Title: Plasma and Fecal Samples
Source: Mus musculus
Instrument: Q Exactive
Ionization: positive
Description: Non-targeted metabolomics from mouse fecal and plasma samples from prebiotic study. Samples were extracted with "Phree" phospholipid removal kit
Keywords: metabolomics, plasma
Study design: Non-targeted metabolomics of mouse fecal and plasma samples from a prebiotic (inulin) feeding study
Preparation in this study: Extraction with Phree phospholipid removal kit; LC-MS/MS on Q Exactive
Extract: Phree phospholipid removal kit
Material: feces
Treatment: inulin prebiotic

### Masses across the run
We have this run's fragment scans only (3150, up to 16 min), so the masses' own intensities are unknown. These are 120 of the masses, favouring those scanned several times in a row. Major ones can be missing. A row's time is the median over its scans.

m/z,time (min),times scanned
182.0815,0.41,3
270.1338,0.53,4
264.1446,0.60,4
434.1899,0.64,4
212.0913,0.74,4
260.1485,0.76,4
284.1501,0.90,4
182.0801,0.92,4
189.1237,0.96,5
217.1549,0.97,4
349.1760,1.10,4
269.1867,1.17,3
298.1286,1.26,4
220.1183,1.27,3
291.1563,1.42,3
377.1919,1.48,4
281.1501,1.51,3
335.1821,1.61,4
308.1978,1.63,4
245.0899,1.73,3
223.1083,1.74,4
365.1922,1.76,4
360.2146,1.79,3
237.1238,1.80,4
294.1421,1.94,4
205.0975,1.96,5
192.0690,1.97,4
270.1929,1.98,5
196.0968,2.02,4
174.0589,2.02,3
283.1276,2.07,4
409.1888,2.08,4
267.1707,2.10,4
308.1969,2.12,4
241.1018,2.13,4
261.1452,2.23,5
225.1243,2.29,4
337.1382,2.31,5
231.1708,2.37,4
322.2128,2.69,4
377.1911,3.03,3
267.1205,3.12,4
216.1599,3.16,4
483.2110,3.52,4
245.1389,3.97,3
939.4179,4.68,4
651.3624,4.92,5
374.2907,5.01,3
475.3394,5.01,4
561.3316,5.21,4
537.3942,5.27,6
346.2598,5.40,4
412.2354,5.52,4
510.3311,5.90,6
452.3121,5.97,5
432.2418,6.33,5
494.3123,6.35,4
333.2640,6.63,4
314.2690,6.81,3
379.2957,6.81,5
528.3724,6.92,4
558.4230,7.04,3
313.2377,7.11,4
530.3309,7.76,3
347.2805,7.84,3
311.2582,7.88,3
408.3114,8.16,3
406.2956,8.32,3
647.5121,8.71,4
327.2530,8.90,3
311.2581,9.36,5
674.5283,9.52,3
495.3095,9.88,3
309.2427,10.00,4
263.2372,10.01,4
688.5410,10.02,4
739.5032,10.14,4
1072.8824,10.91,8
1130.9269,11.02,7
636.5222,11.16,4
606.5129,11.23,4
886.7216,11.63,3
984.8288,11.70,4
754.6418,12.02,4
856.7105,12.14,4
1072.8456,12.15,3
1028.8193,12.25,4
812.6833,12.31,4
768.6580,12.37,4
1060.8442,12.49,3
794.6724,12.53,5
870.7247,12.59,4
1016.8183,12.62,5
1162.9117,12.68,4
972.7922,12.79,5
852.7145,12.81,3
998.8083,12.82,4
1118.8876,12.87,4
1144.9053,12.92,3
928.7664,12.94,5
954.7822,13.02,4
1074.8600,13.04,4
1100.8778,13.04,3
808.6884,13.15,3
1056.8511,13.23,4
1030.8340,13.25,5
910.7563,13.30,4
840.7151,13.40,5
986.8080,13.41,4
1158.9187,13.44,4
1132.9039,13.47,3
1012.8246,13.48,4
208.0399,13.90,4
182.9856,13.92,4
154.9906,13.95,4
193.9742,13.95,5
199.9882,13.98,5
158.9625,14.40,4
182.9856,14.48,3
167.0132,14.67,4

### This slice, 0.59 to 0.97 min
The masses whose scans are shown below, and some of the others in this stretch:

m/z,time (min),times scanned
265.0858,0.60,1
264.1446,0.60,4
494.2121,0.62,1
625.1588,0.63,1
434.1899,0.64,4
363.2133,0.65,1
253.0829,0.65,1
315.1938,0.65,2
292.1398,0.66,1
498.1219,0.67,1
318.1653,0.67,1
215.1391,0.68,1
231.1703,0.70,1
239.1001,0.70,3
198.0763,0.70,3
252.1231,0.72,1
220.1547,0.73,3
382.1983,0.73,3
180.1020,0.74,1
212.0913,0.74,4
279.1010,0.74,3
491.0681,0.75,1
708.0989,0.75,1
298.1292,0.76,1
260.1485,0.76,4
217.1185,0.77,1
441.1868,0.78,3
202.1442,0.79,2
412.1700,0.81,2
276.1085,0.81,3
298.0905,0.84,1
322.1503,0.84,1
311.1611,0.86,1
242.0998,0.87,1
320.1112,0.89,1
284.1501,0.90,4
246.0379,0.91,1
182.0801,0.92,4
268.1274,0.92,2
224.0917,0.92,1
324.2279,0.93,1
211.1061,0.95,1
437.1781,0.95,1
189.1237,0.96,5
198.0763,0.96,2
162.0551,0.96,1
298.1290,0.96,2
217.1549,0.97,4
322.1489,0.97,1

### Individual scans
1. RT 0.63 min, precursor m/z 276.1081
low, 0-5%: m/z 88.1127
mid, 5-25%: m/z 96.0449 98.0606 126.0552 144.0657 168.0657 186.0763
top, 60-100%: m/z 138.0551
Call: Composition C11H18NO7+; not identified further. Estimated probability 1.00. Likely class: Organooxygen compounds.
Peak formulas, by exact mass: 88.1127 = C5H14N+ (C6H4O7 lost) | 96.0449 = C5H6NO+ (C6H12O6 lost) | 98.0606 = C5H8NO+ (C6H10O6 lost) | 126.0552 = C6H8NO2+ (C5H10O5 lost) | 138.0551 = C7H8NO2+ (C4H10O5 lost) | 144.0657 = C6H10NO3+ (C5H8O4 lost) | 168.0657 = C8H10NO3+ (C3H8O4 lost) | 186.0763 = C8H12NO4+ (C3H6O3 lost)

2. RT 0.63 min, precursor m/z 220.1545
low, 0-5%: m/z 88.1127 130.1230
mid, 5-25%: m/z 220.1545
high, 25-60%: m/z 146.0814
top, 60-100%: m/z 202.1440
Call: Ion C10H22NO4+, likely [M+H]+ of C10H21NO4; structure open. Estimated probability 0.98.
Peak formulas, by exact mass: 88.1127 = C5H14N+ (C5H8O4 lost) | 130.1230 = C7H16NO+ (C3H6O3 lost) | 146.0814 = C6H12NO3+ (C4H10O lost) | 202.1440 = C10H20NO3+ (H2O lost) | 220.1545 = precursor

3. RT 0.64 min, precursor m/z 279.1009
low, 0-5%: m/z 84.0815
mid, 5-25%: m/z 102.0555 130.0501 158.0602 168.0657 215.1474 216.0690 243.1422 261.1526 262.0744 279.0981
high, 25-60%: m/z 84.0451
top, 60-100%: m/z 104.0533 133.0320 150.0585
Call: Neutral formula C10H18N2O5S ([M+H]+); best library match gamma-Glutamylmethionine, SMILES CSCCC(NC(=O)CCC(N)C(=O)O)C(=O)O.
Peak formulas, by exact mass: 84.0451 = C4H6NO+ (C6H13NO4S lost) | 102.0555 = C4H8NO2+ (piece *CCC(N)C(=O)O) | 104.0533 = C4H10NS+ (C6H9NO5 lost) | 130.0501 = C5H8NO3+ (piece *C(=O)CCC(N)C(=O)O) | 133.0320 = C5H9O2S+ (piece *C(CCSC)C(=O)O) | 150.0585 = C5H12NO2S+ (piece *NC(CCSC)C(=O)O) | 168.0657 = C8H10NO3+ | 216.0690 = C9H14NO3S+ (CH5NO2 lost) | 262.0744 = C10H16NO5S+ (NH3 lost)

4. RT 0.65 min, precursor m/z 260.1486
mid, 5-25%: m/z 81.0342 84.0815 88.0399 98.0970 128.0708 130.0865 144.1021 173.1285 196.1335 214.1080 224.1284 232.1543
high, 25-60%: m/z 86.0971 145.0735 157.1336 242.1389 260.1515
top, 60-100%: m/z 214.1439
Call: Composition C12H22NO5+; not identified further. Estimated probability 0.98. Likely class: Carboxylic acids and derivatives.
Peak formulas, by exact mass: 81.0342 = C5H5O+ (C7H17NO4 lost) | 84.0815 = C5H10N+ (C7H12O5 lost) | 86.0971 = C5H12N+ (C7H10O5 lost) | 88.0399 = C3H6NO2+ (C9H16O3 lost) | 98.0970 = C6H12N+ (C6H10O5 lost) | 128.0708 = C6H10NO2+ (C6H12O3 lost) | 130.0865 = C6H12NO2+ (C6H10O3 lost) | 144.1021 = C7H14NO2+ (C5H8O3 lost) | 196.1335 = C11H18NO2+ (CH2O2 + H2O lost) | 214.1080 = C10H16NO4+ (C2H6O lost) | 214.1439 = C11H20NO3+ (CH2O2 lost) | 224.1284 = C12H18NO3+ (2 H2O lost) | 232.1543 = C11H22NO4+ (CO lost) | 242.1389 = C12H20NO4+ (H2O lost) | 260.1515 = precursor

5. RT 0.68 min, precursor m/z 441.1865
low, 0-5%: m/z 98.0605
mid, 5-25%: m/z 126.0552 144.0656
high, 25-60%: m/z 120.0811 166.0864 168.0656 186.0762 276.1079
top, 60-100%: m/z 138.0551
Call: Ion C20H29N2O9+, likely [M+H]+ of C20H28N2O9; structure open. Estimated probability 1.00.
Peak formulas, by exact mass: 98.0605 = C5H8NO+ | 120.0811 = C8H10N+ | 126.0552 = C6H8NO2+ | 138.0551 = C7H8NO2+ | 144.0656 = C6H10NO3+ | 166.0864 = C9H12NO2+ | 168.0656 = C8H10NO3+ | 186.0762 = C8H12NO4+ | 276.1079 = C11H18NO7+ (C9H11NO2 lost)

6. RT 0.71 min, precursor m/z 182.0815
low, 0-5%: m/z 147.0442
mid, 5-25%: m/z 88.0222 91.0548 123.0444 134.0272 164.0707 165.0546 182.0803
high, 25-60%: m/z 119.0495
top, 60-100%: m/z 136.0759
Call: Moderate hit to Tyrosine, NC(Cc1ccc(O)cc1)C(=O)O; C9H11NO3 as [M+H]+. The formula is firmer than the structure.
Peak formulas, by exact mass: 91.0548 = C7H7+ (C2H5NO3 lost) | 119.0495 = C8H7O+ (CH5NO2 lost) | 123.0444 = C7H7O2+ (C2H5NO lost) | 136.0759 = C8H10NO+ (CH2O2 lost) | 147.0442 = C9H7O2+ (H2O + NH3 lost) | 165.0546 = C9H9O3+ (NH3 lost) | 182.0803 = precursor

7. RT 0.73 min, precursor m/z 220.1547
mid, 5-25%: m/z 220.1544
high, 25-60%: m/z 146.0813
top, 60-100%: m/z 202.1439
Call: Composition C10H22NO4+; not identified further. Estimated probability 1.00.
Peak formulas, by exact mass: 146.0813 = C6H12NO3+ (C4H10O lost) | 202.1439 = C10H20NO3+ (H2O lost) | 220.1544 = precursor

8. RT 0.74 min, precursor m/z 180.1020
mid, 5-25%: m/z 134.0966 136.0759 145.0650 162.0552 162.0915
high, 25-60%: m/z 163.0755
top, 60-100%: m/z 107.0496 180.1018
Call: Ion C10H14NO2+, likely [M+H]+ of C10H13NO2; structure open. Estimated probability 0.92.
Peak formulas, by exact mass: 107.0496 = C7H7O+ (C3H7NO lost) | 134.0966 = C9H12N+ (CH2O2 lost) | 136.0759 = C8H10NO+ (C2H4O lost) | 145.0650 = C10H9O+ (H2O + NH3 lost) | 162.0915 = C10H12NO+ (H2O lost) | 163.0755 = C10H11O2+ (NH3 lost) | 180.1018 = precursor

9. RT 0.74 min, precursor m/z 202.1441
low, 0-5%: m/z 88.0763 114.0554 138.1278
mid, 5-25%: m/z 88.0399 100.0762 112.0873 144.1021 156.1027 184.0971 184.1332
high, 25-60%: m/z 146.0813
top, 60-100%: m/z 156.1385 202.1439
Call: Elutes with scan 2, and together they fit one molecule, C10H21NO4, as [M+H]+ there and [M+H-H2O]+ here. The ion is then C10H20NO3+.
Peak formulas, by exact mass: 88.0399 = C3H6NO2+ (C7H14O lost) | 88.0763 = C4H10NO+ (C6H10O2 lost) | 100.0762 = C5H10NO+ (C5H10O2 lost) | 114.0554 = C5H8NO2+ (C5H12O lost) | 138.1278 = C9H16N+ (CH2O2 + H2O lost) | 144.1021 = C7H14NO2+ (C3H6O lost) | 146.0813 = C6H12NO3+ (C4H8 lost) | 156.1027 = C8H14NO2+ (C2H6O lost) | 156.1385 = C9H18NO+ (CH2O2 lost) | 184.1332 = C10H18NO2+ (H2O lost) | 202.1439 = precursor

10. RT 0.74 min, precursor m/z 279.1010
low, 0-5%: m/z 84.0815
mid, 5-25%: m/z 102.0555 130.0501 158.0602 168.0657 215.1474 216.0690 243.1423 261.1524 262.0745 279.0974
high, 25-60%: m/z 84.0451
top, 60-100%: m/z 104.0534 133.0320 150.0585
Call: [M+H]+, C10H18N2O5S, CSCCC(NC(=O)CCC(N)C(=O)O)C(=O)O, gamma-Glutamylmethionine [level 2] Isomers are not excluded.
Peak formulas, by exact mass: 84.0451 = C4H6NO+ (C6H13NO4S lost) | 102.0555 = C4H8NO2+ (piece *CCC(N)C(=O)O) | 104.0534 = C4H10NS+ (C6H9NO5 lost) | 130.0501 = C5H8NO3+ (piece *C(=O)CCC(N)C(=O)O) | 133.0320 = C5H9O2S+ (piece *C(CCSC)C(=O)O) | 150.0585 = C5H12NO2S+ (piece *NC(CCSC)C(=O)O) | 168.0657 = C8H10NO3+ | 216.0690 = C9H14NO3S+ (CH5NO2 lost) | 262.0745 = C10H16NO5S+ (NH3 lost)

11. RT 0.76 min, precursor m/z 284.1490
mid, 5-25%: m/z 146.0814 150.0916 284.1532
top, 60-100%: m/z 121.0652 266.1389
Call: Ion C14H22NO5+, likely [M+H]+ of C14H21NO5; structure open. Estimated probability 0.88.
Peak formulas, by exact mass: 121.0652 = C8H9O+ (C6H13NO4 lost) | 146.0814 = C6H12NO3+ (C8H10O2 lost) | 150.0916 = C9H12NO+ (C5H10O4 lost) | 266.1389 = C14H20NO4+ (H2O lost) | 284.1532 = precursor

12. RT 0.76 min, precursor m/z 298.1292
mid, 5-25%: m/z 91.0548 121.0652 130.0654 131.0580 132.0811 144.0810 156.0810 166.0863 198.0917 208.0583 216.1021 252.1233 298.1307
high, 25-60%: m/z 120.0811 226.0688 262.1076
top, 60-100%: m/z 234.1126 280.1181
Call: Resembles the [M+H]+ spectrum of a known compound (O=CC(NC(Cc1ccccc1)C(=O)O)C(O)C(O)C(O)CO, m/z 328.1391); the precursor differs by -CH2O. That gives C14H19NO6 ([M+H]+). The scaffold is a hypothesis.
Peak formulas, by exact mass: 91.0548 = C7H7+ | 120.0811 = C8H10N+ (C6H10O6 lost) | 130.0654 = C9H8N+ (C5H12O6 lost) | 132.0811 = C9H10N+ (C5H10O6 lost) | 144.0810 = C10H10N+ (C4H10O6 lost) | 156.0810 = C11H10N+ | 166.0863 = C9H12NO2+ (C5H8O4 lost) | 198.0917 = C13H12NO+ | 216.1021 = C13H14NO2+ | 234.1126 = C13H16NO3+ (CH2O2 + H2O lost) | 252.1233 = C13H18NO4+ (CH2O2 lost) | 262.1076 = C14H16NO4+ (2 H2O lost) | 280.1181 = C14H18NO5+ (H2O lost) | 298.1307 = precursor

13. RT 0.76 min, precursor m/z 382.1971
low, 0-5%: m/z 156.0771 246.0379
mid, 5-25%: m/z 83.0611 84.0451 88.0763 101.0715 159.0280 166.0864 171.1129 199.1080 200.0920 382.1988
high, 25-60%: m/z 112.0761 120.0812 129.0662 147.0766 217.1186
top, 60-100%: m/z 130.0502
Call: Fragments with one fitting formula: 147.0766 C5H11N2O3+, 130.0502 C5H8NO3+, 129.0662 C5H9N2O2+, 120.0812 C8H10N+, 112.0761 C6H10NO+, 101.0715 C4H9N2O+, 88.0763 C4H10NO+, 84.0451 C4H6NO+, 83.0611 C4H7N2+. Possible markers: 120.0812 (phenylalanine immonium), 84.0451 (glutamate or glutamine fragment). Ranked ion formulas (unconfirmed): C18H28N3O6+ 0.42. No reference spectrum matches.

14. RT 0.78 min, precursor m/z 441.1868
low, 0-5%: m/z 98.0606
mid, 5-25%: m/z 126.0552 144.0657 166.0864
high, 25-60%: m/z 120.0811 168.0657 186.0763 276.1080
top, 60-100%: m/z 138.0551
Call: Ion C20H29N2O9+, likely [M+H]+ of C20H28N2O9; structure open. Estimated probability 1.00.
Peak formulas, by exact mass: 98.0606 = C5H8NO+ | 120.0811 = C8H10N+ | 126.0552 = C6H8NO2+ | 138.0551 = C7H8NO2+ | 144.0657 = C6H10NO3+ | 166.0864 = C9H12NO2+ | 168.0657 = C8H10NO3+ | 186.0763 = C8H12NO4+ | 276.1080 = C11H18NO7+ (C9H11NO2 lost)

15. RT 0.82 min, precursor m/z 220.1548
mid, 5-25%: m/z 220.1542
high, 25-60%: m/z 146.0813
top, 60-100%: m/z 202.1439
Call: Ion C10H22NO4+, likely [M+H]+ of C10H21NO4; structure open. Estimated probability 0.98.
Peak formulas, by exact mass: 146.0813 = C6H12NO3+ (C4H10O lost) | 202.1439 = C10H20NO3+ (H2O lost) | 220.1542 = precursor

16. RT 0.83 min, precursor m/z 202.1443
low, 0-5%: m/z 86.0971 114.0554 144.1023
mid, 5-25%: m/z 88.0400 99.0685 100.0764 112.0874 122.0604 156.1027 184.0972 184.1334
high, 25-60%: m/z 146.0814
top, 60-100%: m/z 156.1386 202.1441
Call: Appears at about the same time as scan 2, and the two masses fit one molecule, C10H21NO4, as [M+H]+ there and [M+H-H2O]+ here. The ion is then C10H20NO3+.
Peak formulas, by exact mass: 86.0971 = C5H12N+ (C5H8O3 lost) | 88.0400 = C3H6NO2+ (C7H14O lost) | 100.0764 = C5H10NO+ (C5H10O2 lost) | 114.0554 = C5H8NO2+ (C5H12O lost) | 122.0604 = C7H8NO+ | 144.1023 = C7H14NO2+ (C3H6O lost) | 146.0814 = C6H12NO3+ (C4H8 lost) | 156.1027 = C8H14NO2+ (C2H6O lost) | 156.1386 = C9H18NO+ (CH2O2 lost) | 184.1334 = C10H18NO2+ (H2O lost) | 202.1441 = precursor

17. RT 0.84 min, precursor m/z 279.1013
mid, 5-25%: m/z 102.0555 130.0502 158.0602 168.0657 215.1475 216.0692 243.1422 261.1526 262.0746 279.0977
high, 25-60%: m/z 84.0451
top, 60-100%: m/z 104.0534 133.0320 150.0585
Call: Neutral formula C10H18N2O5S ([M+H]+); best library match gamma-Glutamylmethionine, SMILES CSCCC(NC(=O)CCC(N)C(=O)O)C(=O)O.
Peak formulas, by exact mass: 84.0451 = C4H6NO+ (C6H13NO4S lost) | 102.0555 = C4H8NO2+ (piece *CCC(N)C(=O)O) | 104.0534 = C4H10NS+ (C6H9NO5 lost) | 130.0502 = C5H8NO3+ (piece *C(=O)CCC(N)C(=O)O) | 133.0320 = C5H9O2S+ (piece *C(CCSC)C(=O)O) | 150.0585 = C5H12NO2S+ (piece *NC(CCSC)C(=O)O) | 168.0657 = C8H10NO3+ | 216.0692 = C9H14NO3S+ (CH5NO2 lost) | 262.0746 = C10H16NO5S+ (NH3 lost)

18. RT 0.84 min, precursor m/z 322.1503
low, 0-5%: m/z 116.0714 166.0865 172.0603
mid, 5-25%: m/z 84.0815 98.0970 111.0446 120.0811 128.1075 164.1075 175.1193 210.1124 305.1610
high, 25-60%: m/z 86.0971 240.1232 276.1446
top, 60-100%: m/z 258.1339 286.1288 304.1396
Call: Ion C13H24NO8+, likely [M+H]+ of C13H23NO8; structure open. Estimated probability 0.98. Likely class: Carboxylic acids and derivatives.
Peak formulas, by exact mass: 84.0815 = C5H10N+ | 86.0971 = C5H12N+ | 98.0970 = C6H12N+ | 111.0446 = C6H7O2+ | 116.0714 = C5H10NO2+ | 120.0811 = C8H10N+ | 128.1075 = C7H14NO+ (C6H10O7 lost) | 164.1075 = C10H14NO+ | 166.0865 = C9H12NO2+ | 172.0603 = C7H10NO4+ (C6H14O4 lost) | 210.1124 = C11H16NO3+ | 240.1232 = C12H18NO4+ | 258.1339 = C12H20NO5+ (CH2O2 + H2O lost) | 276.1446 = C12H22NO6+ (CH2O2 lost) | 286.1288 = C13H20NO6+ (2 H2O lost) | 304.1396 = C13H22NO7+ (H2O lost)

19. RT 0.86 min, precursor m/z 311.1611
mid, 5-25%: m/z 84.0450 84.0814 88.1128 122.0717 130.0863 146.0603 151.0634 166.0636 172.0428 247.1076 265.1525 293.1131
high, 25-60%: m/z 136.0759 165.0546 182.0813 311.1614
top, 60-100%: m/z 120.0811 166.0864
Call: Ion C15H23N2O5+, likely [M+H]+ of C15H22N2O5; structure open. Estimated probability 0.72.
Peak formulas, by exact mass: 84.0450 = C4H6NO+ | 84.0814 = C5H10N+ | 88.1128 = C5H14N+ | 120.0811 = C8H10N+ (C7H13NO5 lost) | 130.0863 = C6H12NO2+ (C9H11NO3 lost) | 136.0759 = C8H10NO+ (C7H13NO4 lost) | 146.0603 = C9H8NO+ (C6H15NO4 lost) | 165.0546 = C9H9O3+ (C6H14N2O2 lost) | 166.0864 = C9H12NO2+ (C6H11NO3 lost) | 182.0813 = C9H12NO3+ (C6H11NO2 lost) | 247.1076 = C13H15N2O3+ | 311.1614 = precursor
Ranked candidates for C15H22N2O5 [M+H]+: NCCCCC(NC(Cc1ccc(O)cc1)C(=O)O)C(=O)O (40%) | NC(CCCCNC(Cc1ccc(O)cc1)C(=O)O)C(=O)O (20%) | not listed (40%)

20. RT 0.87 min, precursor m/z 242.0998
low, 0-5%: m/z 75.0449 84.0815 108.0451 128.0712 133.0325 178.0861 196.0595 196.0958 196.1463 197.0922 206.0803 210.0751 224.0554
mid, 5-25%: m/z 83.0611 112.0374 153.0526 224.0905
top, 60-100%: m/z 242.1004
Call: Ion formula probably C9H17NNaO5+. Estimated probability 0.66.
Peak formulas, by exact mass: 75.0449 = C3H7O2+ (C6H10NNaO3 lost) | 84.0815 = C5H10N+ (C4H7NaO5 lost) | 108.0451 = C6H6NO+ | 112.0374 = C3H7NNaO2+ (C6H10O3 lost) | 128.0712 = C6H10NO2+ (C3H7NaO3 lost) | 153.0526 = C6H10NaO3+ (C3H7NO2 lost) | 196.0595 = C7H11NNaO4+ (C2H6O lost) | 196.0958 = C8H15NNaO3+ (CH2O2 lost) | 210.0751 = C8H13NNaO4+ (CH4O lost) | 224.0905 = C9H15NNaO4+ (H2O lost) | 242.1004 = precursor
Ranked candidates for C9H17NO5 [M+Na]+: pantothenic acid, CC(C)(CO)C(O)C(=O)NCCC(=O)O (26%) | not listed (74%)

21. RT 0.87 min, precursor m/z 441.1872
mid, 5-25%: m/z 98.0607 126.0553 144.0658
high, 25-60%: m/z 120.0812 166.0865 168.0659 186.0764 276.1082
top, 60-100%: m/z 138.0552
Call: Ion C20H29N2O9+, likely [M+H]+ of C20H28N2O9; structure open. Estimated probability 1.00.
Peak formulas, by exact mass: 98.0607 = C5H8NO+ | 120.0812 = C8H10N+ | 126.0553 = C6H8NO2+ | 138.0552 = C7H8NO2+ | 144.0658 = C6H10NO3+ | 166.0865 = C9H12NO2+ | 168.0659 = C8H10NO3+ | 186.0764 = C8H12NO4+ | 276.1082 = C11H18NO7+ (C9H11NO2 lost)

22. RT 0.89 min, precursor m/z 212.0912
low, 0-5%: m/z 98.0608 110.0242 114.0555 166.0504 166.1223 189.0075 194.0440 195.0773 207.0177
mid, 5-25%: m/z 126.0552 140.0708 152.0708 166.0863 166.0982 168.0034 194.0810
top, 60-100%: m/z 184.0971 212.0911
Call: Ion C10H14NO4+, likely [M+H]+ of C10H13NO4; structure open. Estimated probability 0.91.
Peak formulas, by exact mass: 98.0608 = C5H8NO+ (C5H6O3 lost) | 110.0242 = C5H4NO2+ (C5H10O2 lost) | 114.0555 = C5H8NO2+ (C5H6O2 lost) | 126.0552 = C6H8NO2+ (C4H6O2 lost) | 140.0708 = C7H10NO2+ (C3H4O2 lost) | 152.0708 = C8H10NO2+ (C2H4O2 lost) | 166.0504 = C8H8NO3+ (C2H6O lost) | 166.0863 = C9H12NO2+ (CH2O2 lost) | 184.0971 = C9H14NO3+ (CO lost) | 194.0810 = C10H12NO3+ (H2O lost) | 212.0911 = precursor

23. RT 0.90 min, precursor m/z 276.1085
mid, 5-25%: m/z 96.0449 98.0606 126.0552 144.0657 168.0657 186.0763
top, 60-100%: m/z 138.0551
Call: Composition C11H18NO7+; not identified further. Estimated probability 1.00. Likely class: Organooxygen compounds.
Peak formulas, by exact mass: 96.0449 = C5H6NO+ (C6H12O6 lost) | 98.0606 = C5H8NO+ (C6H10O6 lost) | 126.0552 = C6H8NO2+ (C5H10O5 lost) | 138.0551 = C7H8NO2+ (C4H10O5 lost) | 144.0657 = C6H10NO3+ (C5H8O4 lost) | 168.0657 = C8H10NO3+ (C3H8O4 lost) | 186.0763 = C8H12NO4+ (C3H6O3 lost)

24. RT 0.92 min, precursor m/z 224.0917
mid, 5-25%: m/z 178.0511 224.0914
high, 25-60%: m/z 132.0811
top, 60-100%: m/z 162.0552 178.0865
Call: Composition C11H14NO4+; not identified further. Estimated probability 1.00.
Peak formulas, by exact mass: 132.0811 = C9H10N+ (C2H4O4 lost) | 162.0552 = C9H8NO2+ (C2H6O2 lost) | 178.0511 = C9H8NO3+ (C2H6O lost) | 178.0865 = C10H12NO2+ (CH2O2 lost) | 224.0914 = precursor

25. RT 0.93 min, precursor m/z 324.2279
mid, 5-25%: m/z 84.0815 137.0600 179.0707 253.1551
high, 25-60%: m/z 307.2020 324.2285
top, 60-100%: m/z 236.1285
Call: Ion C17H30N3O3+, likely [M+H]+ of C17H29N3O3; structure open. Estimated probability 0.91.
Peak formulas, by exact mass: 84.0815 = C5H10N+ | 137.0600 = C8H9O2+ (C9H21N3O lost) | 179.0707 = C10H11O3+ (C7H19N3 lost) | 236.1285 = C13H18NO3+ (C4H12N2 lost) | 253.1551 = C13H21N2O3+ (C4H9N lost) | 307.2020 = C17H27N2O3+ (NH3 lost) | 324.2285 = precursor
Ranked candidates for C17H29N3O3 [M+H]+: COc1cc(CCC(=O)NCCCNCCCCN)ccc1O (in silico) (7%) | COc1ccc(CCC(=O)NCCCNCCCCN)cc1O (in silico) (4%) | COc1cc(CCC(=O)NCCCCNCCCN)ccc1O (in silico) (3%) | not listed (86%)

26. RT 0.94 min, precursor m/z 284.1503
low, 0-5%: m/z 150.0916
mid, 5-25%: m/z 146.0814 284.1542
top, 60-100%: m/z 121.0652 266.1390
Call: Ion C14H22NO5+, likely [M+H]+ of C14H21NO5; structure open. Estimated probability 0.88.
Peak formulas, by exact mass: 121.0652 = C8H9O+ (C6H13NO4 lost) | 146.0814 = C6H12NO3+ (C8H10O2 lost) | 150.0916 = C9H12NO+ (C5H10O4 lost) | 266.1390 = C14H20NO4+ (H2O lost)

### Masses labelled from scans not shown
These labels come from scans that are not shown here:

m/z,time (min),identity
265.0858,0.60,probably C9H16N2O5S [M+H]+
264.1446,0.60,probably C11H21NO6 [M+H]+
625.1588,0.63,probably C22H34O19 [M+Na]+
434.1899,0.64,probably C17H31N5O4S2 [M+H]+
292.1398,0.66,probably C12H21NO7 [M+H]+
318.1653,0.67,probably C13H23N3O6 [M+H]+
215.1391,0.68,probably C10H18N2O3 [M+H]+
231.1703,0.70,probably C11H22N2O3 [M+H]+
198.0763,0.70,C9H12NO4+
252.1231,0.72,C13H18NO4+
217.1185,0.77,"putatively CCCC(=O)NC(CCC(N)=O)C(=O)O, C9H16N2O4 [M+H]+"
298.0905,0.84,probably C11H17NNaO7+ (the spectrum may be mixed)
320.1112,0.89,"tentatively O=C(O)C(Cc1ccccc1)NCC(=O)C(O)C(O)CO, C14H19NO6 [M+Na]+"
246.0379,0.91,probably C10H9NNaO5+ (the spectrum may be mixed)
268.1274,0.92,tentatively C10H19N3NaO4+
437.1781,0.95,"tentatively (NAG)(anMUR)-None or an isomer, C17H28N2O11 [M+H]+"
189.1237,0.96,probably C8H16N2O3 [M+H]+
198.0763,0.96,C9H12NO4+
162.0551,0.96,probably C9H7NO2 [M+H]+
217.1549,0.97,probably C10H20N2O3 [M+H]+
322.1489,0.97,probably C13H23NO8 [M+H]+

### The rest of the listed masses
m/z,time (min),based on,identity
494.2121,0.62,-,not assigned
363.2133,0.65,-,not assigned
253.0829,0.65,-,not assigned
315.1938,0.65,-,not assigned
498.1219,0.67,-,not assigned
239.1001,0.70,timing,probably [M+Na]+ of the molecule that gives 217.1185 (putatively CCCC(=O)NC(CCC(N)=O)C(=O)O)
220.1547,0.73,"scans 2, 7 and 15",probably C10H21NO4 [M+H]+
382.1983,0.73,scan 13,not assigned
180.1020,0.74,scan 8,probably C10H13NO2 [M+H]+
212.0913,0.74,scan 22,probably C10H13NO4 [M+H]+
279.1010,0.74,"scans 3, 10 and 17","putatively gamma-Glutamylmethionine, C10H18N2O5S [M+H]+"
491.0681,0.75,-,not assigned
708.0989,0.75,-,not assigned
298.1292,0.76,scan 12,probably C14H19NO6 [M+H]+
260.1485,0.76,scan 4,C12H22NO5+
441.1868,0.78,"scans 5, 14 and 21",probably C20H28N2O9 [M+H]+
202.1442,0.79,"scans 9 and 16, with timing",probably [M+H-H2O]+ of the molecule that gives 220.1547 (C10H21NO4)
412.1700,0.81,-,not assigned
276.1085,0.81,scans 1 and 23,C11H18NO7+
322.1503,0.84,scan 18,probably C13H23NO8 [M+H]+
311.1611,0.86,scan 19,probably C15H22N2O5 [M+H]+
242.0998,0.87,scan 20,tentatively C9H17NNaO5+
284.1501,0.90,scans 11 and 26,probably C14H21NO5 [M+H]+
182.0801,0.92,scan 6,"tentatively Tyrosine or an isomer, C9H11NO3 [M+H]+"
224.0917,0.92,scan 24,C11H14NO4+
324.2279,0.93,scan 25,probably C17H29N3O3 [M+H]+
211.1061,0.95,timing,probably [M+Na]+ of the molecule that gives 189.1237 (C8H16N2O3)
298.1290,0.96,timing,probably [M+H]+ of the molecule that gives 320.1112 (tentatively O=C(O)C(Cc1ccccc1)NCC(=O)C(O)C(O)CO)

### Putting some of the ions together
- At 0.73 min, 2 masses probably come from one molecule, C10H21NO4: 220.1547 [M+H]+ and 202.1442 [M+H-H2O]+.
- At 0.77 min, 2 masses probably come from one molecule, putatively CCCC(=O)NC(CCC(N)=O)C(=O)O (C9H16N2O4): 217.1185 [M+H]+ and 239.1001 [M+Na]+.
- At 0.89 min, 2 masses probably come from one molecule, tentatively O=C(O)C(Cc1ccccc1)NCC(=O)C(O)C(O)CO (C14H19NO6): 320.1112 [M+Na]+ and 298.1290 [M+H]+.
- At 0.96 min, 2 masses probably come from one molecule, C8H16N2O3: 189.1237 [M+H]+ and 211.1061 [M+Na]+.